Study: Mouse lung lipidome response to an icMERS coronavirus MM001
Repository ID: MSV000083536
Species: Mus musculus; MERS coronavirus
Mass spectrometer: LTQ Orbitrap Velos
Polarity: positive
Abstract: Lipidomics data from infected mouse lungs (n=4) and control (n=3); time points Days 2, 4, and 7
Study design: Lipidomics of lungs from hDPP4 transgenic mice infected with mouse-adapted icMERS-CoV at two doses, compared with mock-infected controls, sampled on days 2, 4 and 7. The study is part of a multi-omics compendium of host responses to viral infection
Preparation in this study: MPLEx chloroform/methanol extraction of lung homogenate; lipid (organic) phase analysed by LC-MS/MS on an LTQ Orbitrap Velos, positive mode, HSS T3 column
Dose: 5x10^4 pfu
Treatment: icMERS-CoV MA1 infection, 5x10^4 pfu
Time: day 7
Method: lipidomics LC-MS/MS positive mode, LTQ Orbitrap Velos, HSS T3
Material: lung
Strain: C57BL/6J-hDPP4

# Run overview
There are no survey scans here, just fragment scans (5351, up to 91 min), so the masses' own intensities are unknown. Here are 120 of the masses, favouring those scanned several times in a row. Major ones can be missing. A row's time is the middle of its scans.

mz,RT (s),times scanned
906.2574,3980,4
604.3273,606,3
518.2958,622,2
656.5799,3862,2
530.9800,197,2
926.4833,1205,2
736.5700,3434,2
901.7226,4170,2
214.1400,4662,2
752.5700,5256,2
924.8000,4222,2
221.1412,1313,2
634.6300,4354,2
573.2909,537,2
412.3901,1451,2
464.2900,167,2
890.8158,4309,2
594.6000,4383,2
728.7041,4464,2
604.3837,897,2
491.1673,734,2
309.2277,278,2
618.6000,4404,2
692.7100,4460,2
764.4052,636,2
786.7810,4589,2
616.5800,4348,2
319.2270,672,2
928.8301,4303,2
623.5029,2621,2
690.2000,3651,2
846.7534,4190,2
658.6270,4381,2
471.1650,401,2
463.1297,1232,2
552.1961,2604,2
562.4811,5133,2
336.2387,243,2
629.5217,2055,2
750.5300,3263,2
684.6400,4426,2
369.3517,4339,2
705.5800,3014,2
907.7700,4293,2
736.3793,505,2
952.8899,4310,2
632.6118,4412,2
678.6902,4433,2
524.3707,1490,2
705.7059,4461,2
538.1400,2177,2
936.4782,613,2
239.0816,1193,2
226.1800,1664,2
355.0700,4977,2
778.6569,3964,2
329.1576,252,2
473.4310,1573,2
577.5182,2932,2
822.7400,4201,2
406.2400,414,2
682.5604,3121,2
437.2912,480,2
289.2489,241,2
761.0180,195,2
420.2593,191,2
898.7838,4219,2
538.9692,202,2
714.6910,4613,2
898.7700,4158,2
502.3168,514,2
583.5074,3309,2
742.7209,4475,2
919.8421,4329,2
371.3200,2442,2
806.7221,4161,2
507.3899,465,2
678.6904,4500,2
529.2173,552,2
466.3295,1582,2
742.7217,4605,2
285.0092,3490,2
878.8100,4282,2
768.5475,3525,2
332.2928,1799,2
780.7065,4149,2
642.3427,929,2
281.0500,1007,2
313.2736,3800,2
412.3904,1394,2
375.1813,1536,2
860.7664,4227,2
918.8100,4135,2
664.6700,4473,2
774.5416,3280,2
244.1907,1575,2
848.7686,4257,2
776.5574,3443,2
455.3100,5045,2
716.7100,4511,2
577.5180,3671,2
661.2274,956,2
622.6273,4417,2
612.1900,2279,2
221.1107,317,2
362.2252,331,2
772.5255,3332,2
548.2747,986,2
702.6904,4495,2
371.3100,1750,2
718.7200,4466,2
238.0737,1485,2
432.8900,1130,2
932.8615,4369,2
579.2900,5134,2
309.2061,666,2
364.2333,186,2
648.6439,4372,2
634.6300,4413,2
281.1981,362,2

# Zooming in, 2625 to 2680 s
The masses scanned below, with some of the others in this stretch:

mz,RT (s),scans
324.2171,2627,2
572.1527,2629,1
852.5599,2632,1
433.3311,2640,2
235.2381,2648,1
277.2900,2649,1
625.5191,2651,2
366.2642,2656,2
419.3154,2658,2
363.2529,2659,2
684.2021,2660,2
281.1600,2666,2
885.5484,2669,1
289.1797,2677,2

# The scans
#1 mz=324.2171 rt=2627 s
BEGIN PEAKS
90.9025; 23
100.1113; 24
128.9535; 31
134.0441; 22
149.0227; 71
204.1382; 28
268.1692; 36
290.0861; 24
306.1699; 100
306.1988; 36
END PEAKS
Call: Tentative composition C18H30NO4+. A better scan would help confirm this.

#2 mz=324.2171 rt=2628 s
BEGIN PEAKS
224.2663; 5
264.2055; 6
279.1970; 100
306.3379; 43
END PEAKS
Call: Tentative composition C18H30NO4+. (p = 0.83).
Annotated peaks: 279.1970 = C17H27O3+ (CH3NO lost)

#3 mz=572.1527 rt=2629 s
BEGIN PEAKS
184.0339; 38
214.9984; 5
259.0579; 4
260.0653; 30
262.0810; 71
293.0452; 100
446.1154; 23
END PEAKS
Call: Ranked ion formulas (unconfirmed): C29H27NNaO10+ 0.09. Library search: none.

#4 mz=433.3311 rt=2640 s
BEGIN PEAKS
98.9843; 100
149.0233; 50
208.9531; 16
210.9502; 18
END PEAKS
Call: Tentative composition C27H45O4+. Much of the strong signal is not assigned to this ion.

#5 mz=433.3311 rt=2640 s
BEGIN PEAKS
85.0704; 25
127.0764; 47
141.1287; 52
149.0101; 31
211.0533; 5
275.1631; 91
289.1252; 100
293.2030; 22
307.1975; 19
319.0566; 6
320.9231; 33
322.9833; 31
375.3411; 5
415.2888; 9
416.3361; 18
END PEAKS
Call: Tentative composition C27H45O4+. Much of the strong signal is not assigned to this ion.

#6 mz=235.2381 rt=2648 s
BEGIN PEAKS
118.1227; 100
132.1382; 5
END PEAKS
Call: Ion formula C12H31N2O2+; adduct and structure open. (p = 0.97).
Annotated peaks: 118.1227 = C6H16NO+; 132.1382 = C7H18NO+

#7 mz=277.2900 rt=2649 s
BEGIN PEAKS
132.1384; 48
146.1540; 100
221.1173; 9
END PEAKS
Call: Formula: undetermined. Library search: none.

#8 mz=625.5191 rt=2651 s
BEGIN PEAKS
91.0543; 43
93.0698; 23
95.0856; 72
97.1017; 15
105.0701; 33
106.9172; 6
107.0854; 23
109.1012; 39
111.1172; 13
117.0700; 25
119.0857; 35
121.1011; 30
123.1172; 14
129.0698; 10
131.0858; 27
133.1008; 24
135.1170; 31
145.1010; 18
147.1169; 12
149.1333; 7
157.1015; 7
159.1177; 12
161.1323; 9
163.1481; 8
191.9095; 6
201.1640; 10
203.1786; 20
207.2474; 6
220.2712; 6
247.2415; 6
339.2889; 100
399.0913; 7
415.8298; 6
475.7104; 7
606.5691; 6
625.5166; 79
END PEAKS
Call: Ion C41H69O4+, likely [M+H-H2O]+ of C41H70O5; structure open. (p = 0.96). Class: Glycerolipids.
Annotated peaks: 91.0543 = C7H7+; 93.0698 = C7H9+; 95.0856 = C7H11+; 97.1017 = C7H13+; 105.0701 = C8H9+; 107.0854 = C8H11+; 109.1012 = C8H13+; 111.1172 = C8H15+; 117.0700 = C9H9+; 119.0857 = C9H11+; 121.1011 = C9H13+; 123.1172 = C9H15+; 129.0698 = C10H9+; 131.0858 = C10H11+; 133.1008 = C10H13+; 135.1170 = C10H15+; 145.1010 = C11H13+; 147.1169 = C11H15+; 149.1333 = C11H17+; 157.1015 = C12H13+; 159.1177 = C12H15+; 161.1323 = C12H17+; 163.1481 = C12H19+; 201.1640 = C15H21+; 203.1786 = C15H23+; 247.2415 = C18H31+; 339.2889 = C21H39O3+; 625.5166 = precursor

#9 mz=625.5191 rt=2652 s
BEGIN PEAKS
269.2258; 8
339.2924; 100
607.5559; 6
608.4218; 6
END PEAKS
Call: Ion formula C41H69O4+; adduct and structure open. A better scan would help confirm this.

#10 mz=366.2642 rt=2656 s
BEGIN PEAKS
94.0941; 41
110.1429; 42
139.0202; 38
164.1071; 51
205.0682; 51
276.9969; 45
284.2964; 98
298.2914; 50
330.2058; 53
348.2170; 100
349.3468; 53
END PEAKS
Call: Tentative composition C21H36NO4+.

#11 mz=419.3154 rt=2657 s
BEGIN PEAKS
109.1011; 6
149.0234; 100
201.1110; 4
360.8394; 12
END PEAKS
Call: Tentative composition C26H43O4+. (p = 0.79). Class: Benzene and substituted derivatives.
Annotated peaks: 109.1011 = C8H13+; 149.0234 = C8H5O3+; 201.1110 = C10H17O4+
Candidates for C26H42O4 [M+H]+, with the chance of each: Octyl decyl phthalate, CCCCCCCCCCOC(=O)c1ccccc1C(=O)OCCCCCCCC (5%); Diisononyl phthalate, CC(C)CCCCCCOC(=O)c1ccccc1C(=O)OCCCCCCC(C)C (4%); 2-O-(5-methylhexyl) 1-O-undecyl benzene-1,2-dicarboxylate, CCCCCCCCCCCOC(=O)c1ccccc1C(=O)OCCCCC(C)C (4%); 1-O-dodecyl 2-O-(4-methylpentyl) benzene-1,2-dicarboxylate, CCCCCCCCCCCCOC(=O)c1ccccc1C(=O)OCCCC(C)C (3%); other (84%)

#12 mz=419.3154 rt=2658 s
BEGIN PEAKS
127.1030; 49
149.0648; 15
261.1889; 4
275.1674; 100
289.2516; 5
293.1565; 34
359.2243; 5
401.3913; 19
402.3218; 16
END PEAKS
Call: Tentative composition C26H43O4+. A better scan would help confirm this. Much of the strong signal is not assigned to this ion.

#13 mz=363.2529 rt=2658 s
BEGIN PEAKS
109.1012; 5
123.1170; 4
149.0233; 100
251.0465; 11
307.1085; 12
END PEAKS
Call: Ion C22H35O4+, likely [M+H]+ of C22H34O4; structure open. (p = 0.99). Class: Benzene and substituted derivatives.
Annotated peaks: 109.1012 = C8H13+; 123.1170 = C9H15+; 149.0233 = C8H5O3+
Candidates for C22H34O4 [M+H]+, with the chance of each: Diheptyl phthalate, CCCCCCCOC(=O)c1ccccc1C(=O)OCCCCCCC (9%); 2-tetradecoxycarbonylbenzoic acid, CCCCCCCCCCCCCCOC(=O)c1ccccc1C(=O)O (5%); Diisoheptyl phthalate, CC(C)CCCCOC(=O)c1ccccc1C(=O)OCCCCC(C)C (4%); other (82%)

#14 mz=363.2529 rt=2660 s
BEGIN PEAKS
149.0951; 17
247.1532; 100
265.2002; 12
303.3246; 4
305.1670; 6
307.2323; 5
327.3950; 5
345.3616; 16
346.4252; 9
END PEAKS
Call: Ion formula C22H35O4+; adduct and structure open. A better scan would help confirm this. Much of the strong signal is not assigned to this ion.

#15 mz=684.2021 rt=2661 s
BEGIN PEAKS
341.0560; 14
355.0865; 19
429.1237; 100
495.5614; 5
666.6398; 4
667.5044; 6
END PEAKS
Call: Likely siloxane background ion. A better scan would help confirm this. (p = 0.93)

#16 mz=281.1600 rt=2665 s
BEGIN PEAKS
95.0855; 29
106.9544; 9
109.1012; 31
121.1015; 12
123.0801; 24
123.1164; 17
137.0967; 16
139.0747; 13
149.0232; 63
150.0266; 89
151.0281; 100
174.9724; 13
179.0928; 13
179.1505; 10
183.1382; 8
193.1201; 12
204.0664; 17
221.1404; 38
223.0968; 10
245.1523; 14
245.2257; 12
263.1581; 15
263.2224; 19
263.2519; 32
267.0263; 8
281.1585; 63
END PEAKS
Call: Mass differences fit C2H4O2 to 221.1404. Formula: undetermined. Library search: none.

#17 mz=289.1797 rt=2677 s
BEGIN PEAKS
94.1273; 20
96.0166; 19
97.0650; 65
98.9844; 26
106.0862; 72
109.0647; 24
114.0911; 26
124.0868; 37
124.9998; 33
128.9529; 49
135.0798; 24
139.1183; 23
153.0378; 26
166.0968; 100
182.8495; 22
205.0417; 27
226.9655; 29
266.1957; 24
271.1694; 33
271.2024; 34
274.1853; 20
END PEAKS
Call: Tentative composition C18H25O3+.

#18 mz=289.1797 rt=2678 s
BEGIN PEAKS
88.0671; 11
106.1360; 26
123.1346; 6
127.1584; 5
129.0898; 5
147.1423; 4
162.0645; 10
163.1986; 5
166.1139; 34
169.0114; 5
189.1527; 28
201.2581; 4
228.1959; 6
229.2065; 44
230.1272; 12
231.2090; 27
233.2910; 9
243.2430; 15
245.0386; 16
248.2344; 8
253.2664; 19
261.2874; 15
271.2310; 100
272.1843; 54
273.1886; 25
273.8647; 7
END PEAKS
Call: Tentative composition C18H25O3+. A better scan would help confirm this. Much of the strong signal is not assigned to this ion.

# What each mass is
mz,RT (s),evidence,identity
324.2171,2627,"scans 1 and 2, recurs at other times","tentatively C18H30NO4+ (perhaps background, or a peak's tail)"
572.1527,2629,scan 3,unlabelled
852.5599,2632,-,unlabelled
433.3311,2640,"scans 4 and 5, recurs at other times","tentatively C27H45O4+ (the spectrum may be mixed) (perhaps background, or a peak's tail)"
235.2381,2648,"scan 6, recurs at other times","C12H31N2O2+ (perhaps background, or a peak's tail)"
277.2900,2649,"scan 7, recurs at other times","unlabelled (perhaps background, or a peak's tail)"
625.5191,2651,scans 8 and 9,probably C41H70O5 [M+H-H2O]+
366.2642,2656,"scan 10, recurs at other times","tentatively C21H36NO4+ (perhaps background, or a peak's tail)"
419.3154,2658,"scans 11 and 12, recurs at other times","tentatively C26H43O4+ (perhaps background, or a peak's tail)"
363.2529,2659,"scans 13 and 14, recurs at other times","probably C22H34O4 [M+H]+ (perhaps background, or a peak's tail)"
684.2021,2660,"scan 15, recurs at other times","probably a siloxane background ion (perhaps background, or a peak's tail)"
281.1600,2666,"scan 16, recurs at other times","unlabelled (perhaps background, or a peak's tail)"
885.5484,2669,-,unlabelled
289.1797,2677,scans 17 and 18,tentatively C18H25O3+